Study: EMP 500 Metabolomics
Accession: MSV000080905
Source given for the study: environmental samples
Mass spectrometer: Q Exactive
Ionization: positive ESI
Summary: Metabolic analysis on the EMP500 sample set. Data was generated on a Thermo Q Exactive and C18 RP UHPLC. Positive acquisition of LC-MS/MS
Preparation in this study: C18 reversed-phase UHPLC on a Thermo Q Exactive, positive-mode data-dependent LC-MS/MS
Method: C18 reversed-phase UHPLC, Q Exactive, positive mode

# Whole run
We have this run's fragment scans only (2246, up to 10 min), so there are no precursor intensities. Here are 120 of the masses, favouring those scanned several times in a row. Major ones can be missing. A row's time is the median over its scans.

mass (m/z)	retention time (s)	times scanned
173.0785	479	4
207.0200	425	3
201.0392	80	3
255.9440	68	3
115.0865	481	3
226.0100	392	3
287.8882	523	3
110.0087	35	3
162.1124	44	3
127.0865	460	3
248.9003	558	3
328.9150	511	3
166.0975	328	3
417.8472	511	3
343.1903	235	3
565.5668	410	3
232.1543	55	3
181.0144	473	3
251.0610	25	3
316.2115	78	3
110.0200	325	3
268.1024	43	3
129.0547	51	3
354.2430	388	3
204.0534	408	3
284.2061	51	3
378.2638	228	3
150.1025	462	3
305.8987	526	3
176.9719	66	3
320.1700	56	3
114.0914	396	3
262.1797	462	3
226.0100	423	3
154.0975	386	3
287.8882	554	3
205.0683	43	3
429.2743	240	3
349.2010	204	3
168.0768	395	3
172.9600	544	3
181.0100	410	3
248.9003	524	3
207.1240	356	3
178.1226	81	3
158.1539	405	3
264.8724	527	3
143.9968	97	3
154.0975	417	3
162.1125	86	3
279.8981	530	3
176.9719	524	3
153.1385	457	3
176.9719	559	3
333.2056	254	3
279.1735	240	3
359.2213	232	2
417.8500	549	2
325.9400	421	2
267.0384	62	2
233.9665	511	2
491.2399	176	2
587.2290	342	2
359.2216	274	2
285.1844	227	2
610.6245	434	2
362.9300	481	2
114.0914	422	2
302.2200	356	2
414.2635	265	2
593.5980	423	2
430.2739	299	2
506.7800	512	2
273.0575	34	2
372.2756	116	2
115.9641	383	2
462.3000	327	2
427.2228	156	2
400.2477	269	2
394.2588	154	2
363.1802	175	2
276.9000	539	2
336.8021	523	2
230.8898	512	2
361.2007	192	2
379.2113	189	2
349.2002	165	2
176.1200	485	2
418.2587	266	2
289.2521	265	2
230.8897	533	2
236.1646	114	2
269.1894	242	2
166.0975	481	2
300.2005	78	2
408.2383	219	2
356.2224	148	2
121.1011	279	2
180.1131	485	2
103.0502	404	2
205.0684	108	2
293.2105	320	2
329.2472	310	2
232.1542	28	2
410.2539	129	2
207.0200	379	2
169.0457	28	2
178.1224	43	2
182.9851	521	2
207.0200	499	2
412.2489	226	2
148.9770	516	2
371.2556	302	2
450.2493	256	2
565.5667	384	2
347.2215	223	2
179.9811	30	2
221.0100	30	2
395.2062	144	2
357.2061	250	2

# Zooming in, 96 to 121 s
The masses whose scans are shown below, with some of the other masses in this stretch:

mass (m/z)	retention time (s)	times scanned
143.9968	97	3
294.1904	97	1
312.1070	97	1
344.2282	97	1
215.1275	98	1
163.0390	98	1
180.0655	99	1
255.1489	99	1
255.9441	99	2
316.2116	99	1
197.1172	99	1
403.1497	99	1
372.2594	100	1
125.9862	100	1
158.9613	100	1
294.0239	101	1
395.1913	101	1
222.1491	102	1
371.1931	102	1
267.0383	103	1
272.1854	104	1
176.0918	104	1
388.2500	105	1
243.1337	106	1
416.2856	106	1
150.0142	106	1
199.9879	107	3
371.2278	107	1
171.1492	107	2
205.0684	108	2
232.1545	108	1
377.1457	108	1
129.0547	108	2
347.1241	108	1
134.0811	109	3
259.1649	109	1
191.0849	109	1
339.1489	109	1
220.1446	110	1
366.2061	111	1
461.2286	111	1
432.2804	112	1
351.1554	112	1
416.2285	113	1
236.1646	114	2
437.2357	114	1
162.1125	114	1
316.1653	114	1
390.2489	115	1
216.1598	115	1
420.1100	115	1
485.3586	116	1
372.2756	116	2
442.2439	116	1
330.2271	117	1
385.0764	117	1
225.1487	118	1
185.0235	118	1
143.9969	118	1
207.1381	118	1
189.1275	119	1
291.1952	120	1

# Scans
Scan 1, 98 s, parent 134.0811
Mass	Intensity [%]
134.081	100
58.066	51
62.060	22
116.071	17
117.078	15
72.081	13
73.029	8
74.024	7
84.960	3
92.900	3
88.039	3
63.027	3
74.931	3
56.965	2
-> The ion is C5H12NO3+.
Peak formulas, by exact mass:
  134.081 = C5H12NO3+ precursor
  116.071 = C5H10NO2+ (loss of H2O)
  88.039 = C3H6NO2+ (loss of C2H6O)
  74.024 = C2H4NO2+ (loss of C3H8O)
  73.029 = C3H5O2+ (loss of C2H7NO)
  72.081 = C4H10N+ (loss of CH2O3)
  62.060 = C2H8NO+ (loss of C3H4O2)
  58.066 = C3H8N+ (loss of C2H4O3)

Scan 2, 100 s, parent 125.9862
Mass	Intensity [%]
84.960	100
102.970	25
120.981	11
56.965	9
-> Probably not a sample metabolite as such: calcium adduct ion, CaC3H4NO2+.

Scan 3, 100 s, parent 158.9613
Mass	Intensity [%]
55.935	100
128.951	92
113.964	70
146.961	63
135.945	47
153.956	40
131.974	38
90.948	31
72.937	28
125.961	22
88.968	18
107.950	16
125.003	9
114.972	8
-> Reads as salt cluster ion.

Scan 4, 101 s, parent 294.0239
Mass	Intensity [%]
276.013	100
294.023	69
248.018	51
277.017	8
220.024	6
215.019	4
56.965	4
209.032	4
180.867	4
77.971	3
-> Best formula C12H7NO8 as [M+H]+; not identified further.
Peak formulas, by exact mass:
  294.023 = C12H8NO8+ precursor
  248.018 = C11H6NO6+ (loss of CH2O2)
  220.024 = C10H6NO5+ (loss of C2H2O3)

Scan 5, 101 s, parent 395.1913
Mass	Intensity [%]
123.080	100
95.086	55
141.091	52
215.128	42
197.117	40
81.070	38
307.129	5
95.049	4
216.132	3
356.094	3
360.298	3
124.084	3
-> Likely formula C17H30O10 ([M+H]+, ion C17H31O10+).
Peak formulas, by exact mass:
  215.128 = C11H19O4+
  197.117 = C11H17O3+
  141.091 = C8H13O2+
  123.080 = C8H11O+
  95.086 = C7H11+
  81.070 = C6H9+

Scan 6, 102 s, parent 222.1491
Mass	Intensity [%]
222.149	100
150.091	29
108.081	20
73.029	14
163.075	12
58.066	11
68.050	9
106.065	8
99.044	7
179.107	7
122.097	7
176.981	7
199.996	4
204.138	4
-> Tentative composition C13H20NO2+.
Peak formulas, by exact mass:
  222.149 = C13H20NO2+ precursor
  204.138 = C13H18NO+ (loss of H2O)
  179.107 = C11H15O2+ (loss of C2H5N)
  163.075 = C10H11O2+ (loss of C3H9N)
  150.091 = C9H12NO+ (loss of C4H8O)
  122.097 = C8H12N+
  108.081 = C7H10N+
  106.065 = C7H8N+
  99.044 = C5H7O2+
  73.029 = C3H5O2+
  68.050 = C4H6N+
  58.066 = C3H8N+

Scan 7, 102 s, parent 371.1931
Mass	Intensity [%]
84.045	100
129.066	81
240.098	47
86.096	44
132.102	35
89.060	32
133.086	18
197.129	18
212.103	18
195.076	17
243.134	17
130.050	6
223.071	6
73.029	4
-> Likely formula C16H26N4O6 ([M+H]+, ion C16H27N4O6+).
Candidates for C16H26N4O6 [M+H]+, with the chance of each:
  CC(C)CC(NC(=O)C(CCC(N)=O)NC(=O)C1CCC(=O)N1)C(=O)O (in silico) (9%)
  CCC(C)C(NC(=O)C(CCC(N)=O)NC(=O)C1CCC(=O)N1)C(=O)O (in silico) (3%)
  something else (88%)
Peak formulas, by exact mass:
  243.134 = C11H19N2O4+
  240.098 = C10H14N3O4+
  223.071 = C10H11N2O4+
  212.103 = C9H14N3O3+
  197.129 = C10H17N2O2+
  195.076 = C9H11N2O3+
  133.086 = C6H13O3+
  132.102 = C6H14NO2+
  130.050 = C5H8NO3+
  129.066 = C5H9N2O2+
  89.060 = C4H9O2+
  86.096 = C5H12N+
  84.045 = C4H6NO+
  73.029 = C3H5O2+

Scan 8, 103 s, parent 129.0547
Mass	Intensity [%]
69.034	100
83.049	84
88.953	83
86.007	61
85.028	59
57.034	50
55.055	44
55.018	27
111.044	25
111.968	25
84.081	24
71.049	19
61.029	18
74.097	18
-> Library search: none. No confident formula. Neutral losses: H2O to 111.044, CH2O2 to 83.049, C2H4O2 to 69.034, C2H2O3 to 55.055. Small ions: 111.044 C6H7O2+, 85.028 C4H5O2+, 83.049 C5H7O+, 71.049 C4H7O+, 69.034 C4H5O+, 61.029 C2H5O2+, 57.034 C3H5O+, 55.055 C4H7+, 55.018 C3H3O+.

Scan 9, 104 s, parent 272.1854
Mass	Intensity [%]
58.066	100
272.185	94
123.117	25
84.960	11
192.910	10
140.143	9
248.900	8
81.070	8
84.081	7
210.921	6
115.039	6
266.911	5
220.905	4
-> Likely formula C14H25NO4 ([M+H]+, ion C14H26NO4+).
Peak formulas, by exact mass:
  272.185 = C14H26NO4+ precursor
  140.143 = C9H18N+
  123.117 = C9H15+
  115.039 = C5H7O3+
  84.081 = C5H10N+
  81.070 = C6H9+
  58.066 = C3H8N+

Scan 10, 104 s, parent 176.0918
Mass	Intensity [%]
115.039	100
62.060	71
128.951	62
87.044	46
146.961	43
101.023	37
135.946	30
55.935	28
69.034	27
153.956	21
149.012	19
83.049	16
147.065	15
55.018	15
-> Likely formula C7H13NO4 ([M+H]+, ion C7H14NO4+).
Candidates for C7H13NO4 [M+H]+, with the chance of each:
  5-(2-aminoethoxy)-5-oxopentanoic acid, NCCOC(=O)CCCC(=O)O (15%)
  4-O-(2-aminoethyl) 1-O-methyl butanedioate, COC(=O)CCC(=O)OCCN (5%)
  something else (80%)
Peak formulas, by exact mass:
  147.065 = C6H11O4+ (loss of CH3N)
  115.039 = C5H7O3+ (loss of C2H7NO)
  101.023 = C4H5O3+ (loss of C3H9NO)
  87.044 = C4H7O2+ (loss of C3H7NO2)
  83.049 = C5H7O+ (loss of C2H7NO3)
  69.034 = C4H5O+
  62.060 = C2H8NO+
  55.018 = C3H3O+

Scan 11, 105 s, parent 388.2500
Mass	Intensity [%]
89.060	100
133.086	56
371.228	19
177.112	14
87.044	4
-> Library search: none. Candidate ion formulas, none certain: C20H38NO4S+ 0.26. Small ions: 133.086 C6H13O3+, 89.060 C4H9O2+.

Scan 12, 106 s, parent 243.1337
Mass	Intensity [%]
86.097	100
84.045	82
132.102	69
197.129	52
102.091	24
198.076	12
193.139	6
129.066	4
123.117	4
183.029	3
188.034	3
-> The ion is C11H19N2O4+. Class: Carboxylic acids and derivatives.
Candidates, with the chance of each:
  Pyroglutamylleucine, CC(C)CC(NC(=O)C1CCC(=O)N1)C(=O)O as [M+H]+ (22%)
  CC(C)CC1NC(=O)C(CCC(=O)O)NC1=O as [M+H]+ (11%)
  Glu-Leu, CC(C)CC(NC(=O)C(N)CCC(=O)O)C(=O)O as [M+H-H2O]+ (6%)
  PyroglutamylIsoleucine, CCC(C)C(NC(=O)C1CCC(=O)N1)C(=O)O as [M+H]+ (4%)
  something else (57%)
Peak formulas, by exact mass:
  198.076 = C9H12NO4+ (loss of C2H7N)
  197.129 = C10H17N2O2+ (loss of CH2O2)
  132.102 = C6H14NO2+
  129.066 = C5H9N2O2+
  102.091 = C5H12NO+
  86.097 = C5H12N+
  84.045 = C4H6NO+

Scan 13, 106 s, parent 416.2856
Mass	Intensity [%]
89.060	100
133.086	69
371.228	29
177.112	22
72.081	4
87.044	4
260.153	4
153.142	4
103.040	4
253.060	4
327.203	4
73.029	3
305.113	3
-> Likely formula C18H38O9 ([M+NH4]+, ion C18H42NO9+).
Candidates for C18H38O9 [M+NH4]+, with the chance of each:
  3,6,9,12,15,18,21,24-octaoxahexacosan-1-ol, CCOCCOCCOCCOCCOCCOCCOCCOCCO (41%)
  something else (59%)
Peak formulas, by exact mass:
  371.228 = C16H35O9+ (loss of C2H7N)
  177.112 = C8H17O4+
  133.086 = C6H13O3+
  89.060 = C4H9O2+
  87.044 = C4H7O2+

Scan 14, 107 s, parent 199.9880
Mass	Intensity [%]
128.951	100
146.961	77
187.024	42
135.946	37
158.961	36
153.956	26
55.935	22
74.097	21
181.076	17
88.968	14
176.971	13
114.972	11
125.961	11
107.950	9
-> Reads as inorganic or metal-containing ion.

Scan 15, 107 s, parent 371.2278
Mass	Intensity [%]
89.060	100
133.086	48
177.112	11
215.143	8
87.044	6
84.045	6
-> Likely Octaethylene glycol, OCCOCCOCCOCCOCCOCCOCCOCCO (C16H34O9, [M+H]+). Class: Organooxygen compounds.
Candidates for C16H34O9 [M+H]+, with the chance of each:
  Octaethylene glycol, OCCOCCOCCOCCOCCOCCOCCOCCO (72%)
  something else (28%)
Peak formulas, by exact mass:
  177.112 = C8H17O4+
  133.086 = C6H13O3+
  89.060 = C4H9O2+
  87.044 = C4H7O2+

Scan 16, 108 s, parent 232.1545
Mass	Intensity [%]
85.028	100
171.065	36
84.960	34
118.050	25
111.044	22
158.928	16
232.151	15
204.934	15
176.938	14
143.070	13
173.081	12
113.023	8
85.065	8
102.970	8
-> Level 3: CAR 4:0 | C11H21NO4 | [M+H]+.
Peak formulas, by exact mass:
  173.081 = C8H13O4+ (loss of C3H9N)
  143.070 = C7H11O3+ (loss of C4H11NO)
  118.050 = C4H8NO3+
  113.023 = C5H5O3+
  111.044 = C6H7O2+
  85.065 = C5H9O+
  85.028 = C4H5O2+

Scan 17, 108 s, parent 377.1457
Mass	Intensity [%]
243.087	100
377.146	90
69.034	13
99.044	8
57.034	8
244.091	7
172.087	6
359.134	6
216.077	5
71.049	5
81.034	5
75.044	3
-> Putatively Riboflavin (C17H20N4O6, [M+H]+): Cc1cc2nc3c(O)nc(=O)nc-3n(CC(O)C(O)C(O)CO)c2cc1C. Class: Organoheterocyclic compounds > Pteridines and derivatives.
Peak formulas, by exact mass:
  377.146 = C17H21N4O6+ precursor
  359.134 = C17H19N4O5+ (loss of H2O)
  216.077 = C11H10N3O2+
  172.087 = C10H10N3+
  99.044 = C5H7O2+
  81.034 = C5H5O+
  75.044 = C3H7O2+
  71.049 = C4H7O+
  69.034 = C4H5O+
  57.034 = C3H5O+

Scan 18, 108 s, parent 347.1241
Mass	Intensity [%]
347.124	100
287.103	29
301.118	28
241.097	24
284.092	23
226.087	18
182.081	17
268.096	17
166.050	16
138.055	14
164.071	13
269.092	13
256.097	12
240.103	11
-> Likely formula C17H18N2O6 ([M+H]+, ion C17H19N2O6+).
Peak formulas, by exact mass:
  347.124 = C17H19N2O6+ precursor
  301.118 = C16H17N2O4+ (loss of CH2O2)
  287.103 = C15H15N2O4+ (loss of C2H4O2)
  284.092 = C16H14NO4+ (loss of CH5NO2)
  269.092 = C15H13N2O3+ (loss of C2H6O3)
  268.096 = C16H14NO3+ (loss of CH5NO3)
  256.097 = C15H14NO3+ (loss of C2H5NO3)
  241.097 = C14H13N2O2+
  240.103 = C15H14NO2+
  226.087 = C14H12NO2+
  182.081 = C9H12NO3+
  166.050 = C8H8NO3+
  164.071 = C9H10NO2+
  138.055 = C7H8NO2+

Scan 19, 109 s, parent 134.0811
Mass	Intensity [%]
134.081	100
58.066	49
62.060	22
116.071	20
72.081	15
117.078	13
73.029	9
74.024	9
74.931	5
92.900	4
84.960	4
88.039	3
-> The ion is C5H12NO3+.
Peak formulas, by exact mass:
  134.081 = C5H12NO3+ precursor
  116.071 = C5H10NO2+ (loss of H2O)
  88.039 = C3H6NO2+ (loss of C2H6O)
  74.024 = C2H4NO2+ (loss of C3H8O)
  73.029 = C3H5O2+ (loss of C2H7NO)
  72.081 = C4H10N+ (loss of CH2O3)
  62.060 = C2H8NO+ (loss of C3H4O2)
  58.066 = C3H8N+ (loss of C2H4O3)

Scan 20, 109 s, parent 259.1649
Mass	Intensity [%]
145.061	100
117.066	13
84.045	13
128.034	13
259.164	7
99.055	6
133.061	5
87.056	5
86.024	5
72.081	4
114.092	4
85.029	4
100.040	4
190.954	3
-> Likely formula C12H22N2O4 ([M+H]+, ion C12H23N2O4+).
Candidates for C12H22N2O4 [M+H]+, with the chance of each:
  CCCCCC(=O)CCNC(CC(N)=O)C(=O)O (in silico) (20%)
  something else (80%)
Peak formulas, by exact mass:
  259.164 = C12H23N2O4+ precursor
  145.061 = C5H9N2O3+
  133.061 = C4H9N2O3+
  128.034 = C5H6NO3+
  117.066 = C4H9N2O2+
  114.092 = C6H12NO+
  99.055 = C4H7N2O+
  87.056 = C3H7N2O+
  86.024 = C3H4NO2+
  84.045 = C4H6NO+
  72.081 = C4H10N+

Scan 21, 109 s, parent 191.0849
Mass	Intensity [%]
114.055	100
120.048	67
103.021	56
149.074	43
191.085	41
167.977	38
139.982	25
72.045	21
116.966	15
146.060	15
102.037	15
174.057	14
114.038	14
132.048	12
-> Likely formula C7H14N2O2S ([M+H]+, ion C7H15N2O2S+). Class: Carboxylic acids and derivatives.
Candidates for C7H14N2O2S [M+H]+, with the chance of each:
  S-[2-(3-aminopropanoylamino)ethyl] ethanethioate, CC(=O)SCCNC(=O)CCN (38%)
  CC(=O)NCCC(=O)SCCN (in silico) (4%)
  something else (58%)
Peak formulas, by exact mass:
  191.085 = C7H15N2O2S+ precursor
  174.057 = C7H12NO2S+ (loss of NH3)
  149.074 = C5H13N2OS+ (loss of C2H2O)
  132.048 = C5H10NOS+ (loss of C2H5NO)
  120.048 = C4H10NOS+ (loss of C3H5NO)
  114.055 = C5H8NO2+ (loss of C2H7NS)
  114.038 = C5H8NS+ (loss of C2H7NO2)
  103.021 = C4H7OS+ (loss of C3H8N2O)
  102.037 = C4H8NS+ (loss of C3H7NO2)
  72.045 = C3H6NO+

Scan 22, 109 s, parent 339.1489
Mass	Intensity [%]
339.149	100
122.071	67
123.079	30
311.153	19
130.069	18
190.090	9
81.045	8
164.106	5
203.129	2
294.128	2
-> Tentative composition C15H23N4O3S+.
Peak formulas, by exact mass:
  339.149 = C15H23N4O3S+ precursor
  311.153 = C14H23N4O2S+ (loss of CO)
  190.090 = C8H16NO2S+
  130.069 = C6H12NS+
  123.079 = C6H9N3+•
  122.071 = C6H8N3+
  81.045 = C4H5N2+

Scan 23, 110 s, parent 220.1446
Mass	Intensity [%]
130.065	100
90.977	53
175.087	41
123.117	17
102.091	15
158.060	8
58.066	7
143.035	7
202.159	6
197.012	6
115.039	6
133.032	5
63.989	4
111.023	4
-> The ion is C12H18N3O+. This scan alone may not settle the call.
Peak formulas, by exact mass:
  175.087 = C10H11N2O+ (loss of C2H7N)
  130.065 = C9H8N+ (loss of C3H10N2O)
  123.117 = C9H15+ (loss of C3H3N3O)
  102.091 = C5H12NO+
  58.066 = C3H8N+

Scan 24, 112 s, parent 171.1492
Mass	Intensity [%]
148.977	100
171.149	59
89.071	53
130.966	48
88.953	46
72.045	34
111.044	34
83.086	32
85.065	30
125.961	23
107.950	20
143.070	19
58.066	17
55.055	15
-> Tentative composition C9H19N2O+. Some main peaks are unassigned, so the spectrum may be mixed.

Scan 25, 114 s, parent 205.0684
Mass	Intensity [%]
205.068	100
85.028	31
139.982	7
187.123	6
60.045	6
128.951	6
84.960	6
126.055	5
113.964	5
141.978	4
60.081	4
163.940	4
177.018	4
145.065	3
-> Tentative composition C6H14NaO6+. This scan alone may not settle the call.

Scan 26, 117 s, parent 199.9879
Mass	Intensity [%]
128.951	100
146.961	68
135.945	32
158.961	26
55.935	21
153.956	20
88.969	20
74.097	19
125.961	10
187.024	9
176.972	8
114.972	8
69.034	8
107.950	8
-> Reads as inorganic or metal-containing ion.

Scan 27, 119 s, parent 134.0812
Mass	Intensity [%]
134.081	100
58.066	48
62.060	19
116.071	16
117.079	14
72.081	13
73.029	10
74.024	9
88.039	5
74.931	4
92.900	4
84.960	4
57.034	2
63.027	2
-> The ion is C5H12NO3+.
Peak formulas, by exact mass:
  134.081 = C5H12NO3+ precursor
  116.071 = C5H10NO2+ (loss of H2O)
  88.039 = C3H6NO2+ (loss of C2H6O)
  74.024 = C2H4NO2+ (loss of C3H8O)
  73.029 = C3H5O2+ (loss of C2H7NO)
  72.081 = C4H10N+ (loss of CH2O3)
  62.060 = C2H8NO+ (loss of C3H4O2)
  58.066 = C3H8N+ (loss of C2H4O3)

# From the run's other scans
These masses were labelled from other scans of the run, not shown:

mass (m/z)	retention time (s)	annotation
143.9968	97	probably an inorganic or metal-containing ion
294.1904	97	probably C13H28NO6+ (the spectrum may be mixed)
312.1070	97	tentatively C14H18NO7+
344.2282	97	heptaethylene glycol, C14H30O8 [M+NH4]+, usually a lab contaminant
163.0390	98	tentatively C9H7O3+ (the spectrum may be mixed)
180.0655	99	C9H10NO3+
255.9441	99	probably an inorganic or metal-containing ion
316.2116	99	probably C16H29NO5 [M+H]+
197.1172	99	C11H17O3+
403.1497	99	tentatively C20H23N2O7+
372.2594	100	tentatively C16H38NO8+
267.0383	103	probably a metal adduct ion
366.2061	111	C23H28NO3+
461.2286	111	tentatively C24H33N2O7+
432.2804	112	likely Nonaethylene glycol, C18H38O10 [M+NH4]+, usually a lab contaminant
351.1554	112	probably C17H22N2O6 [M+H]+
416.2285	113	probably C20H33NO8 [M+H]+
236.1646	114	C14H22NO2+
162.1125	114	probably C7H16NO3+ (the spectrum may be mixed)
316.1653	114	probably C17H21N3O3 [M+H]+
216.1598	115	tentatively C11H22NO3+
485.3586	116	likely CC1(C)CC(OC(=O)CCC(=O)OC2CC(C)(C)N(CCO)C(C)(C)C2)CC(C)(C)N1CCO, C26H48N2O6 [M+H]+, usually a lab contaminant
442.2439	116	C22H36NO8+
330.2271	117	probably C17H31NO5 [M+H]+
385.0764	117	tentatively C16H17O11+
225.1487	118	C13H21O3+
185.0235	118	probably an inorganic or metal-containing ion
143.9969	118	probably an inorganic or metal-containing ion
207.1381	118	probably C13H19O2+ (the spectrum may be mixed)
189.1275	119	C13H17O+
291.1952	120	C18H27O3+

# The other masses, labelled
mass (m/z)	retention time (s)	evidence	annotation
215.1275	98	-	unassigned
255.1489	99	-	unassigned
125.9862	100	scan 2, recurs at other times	probably a calcium adduct ion (perhaps background, or a peak's tail)
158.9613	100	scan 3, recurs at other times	probably a salt cluster ion (perhaps background, or a peak's tail)
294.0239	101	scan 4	probably C12H7NO8 [M+H]+
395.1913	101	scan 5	probably C17H30O10 [M+H]+
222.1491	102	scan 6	tentatively C13H20NO2+
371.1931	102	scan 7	probably C16H26N4O6 [M+H]+
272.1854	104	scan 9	probably C14H25NO4 [M+H]+
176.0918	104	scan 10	probably C7H13NO4 [M+H]+
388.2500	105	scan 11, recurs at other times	unassigned (perhaps background, or a peak's tail)
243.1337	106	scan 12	C11H19N2O4+
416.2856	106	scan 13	probably C18H38O9 [M+NH4]+
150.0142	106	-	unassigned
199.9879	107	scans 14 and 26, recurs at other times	probably an inorganic or metal-containing ion (perhaps background, or a peak's tail)
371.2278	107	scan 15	likely Octaethylene glycol, C16H34O9 [M+H]+, usually a lab contaminant
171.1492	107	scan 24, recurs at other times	tentatively C9H19N2O+ (the spectrum may be mixed) (perhaps background, or a peak's tail)
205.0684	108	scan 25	tentatively C6H14NaO6+
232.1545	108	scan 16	CAR 4:0, C11H21NO4 [M+H]+
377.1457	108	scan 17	putatively Riboflavin, C17H20N4O6 [M+H]+
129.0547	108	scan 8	unassigned
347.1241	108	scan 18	probably C17H18N2O6 [M+H]+
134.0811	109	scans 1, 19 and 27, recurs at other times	C5H12NO3+ (perhaps background, or a peak's tail)
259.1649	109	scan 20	probably C12H22N2O4 [M+H]+
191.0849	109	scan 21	probably C7H14N2O2S [M+H]+
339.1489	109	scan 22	tentatively C15H23N4O3S+
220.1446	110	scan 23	probably C12H18N3O+
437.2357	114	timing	probably [M+Na]+ of the molecule that gives 432.2804 (likely Nonaethylene glycol), usually a lab contaminant
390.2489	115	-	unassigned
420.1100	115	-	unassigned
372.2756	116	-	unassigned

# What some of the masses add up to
- At 112 s, 2 masses probably come from one molecule, likely Nonaethylene glycol (C18H38O10), usually a lab contaminant: 432.2804 [M+NH4]+ and 437.2357 [M+Na]+.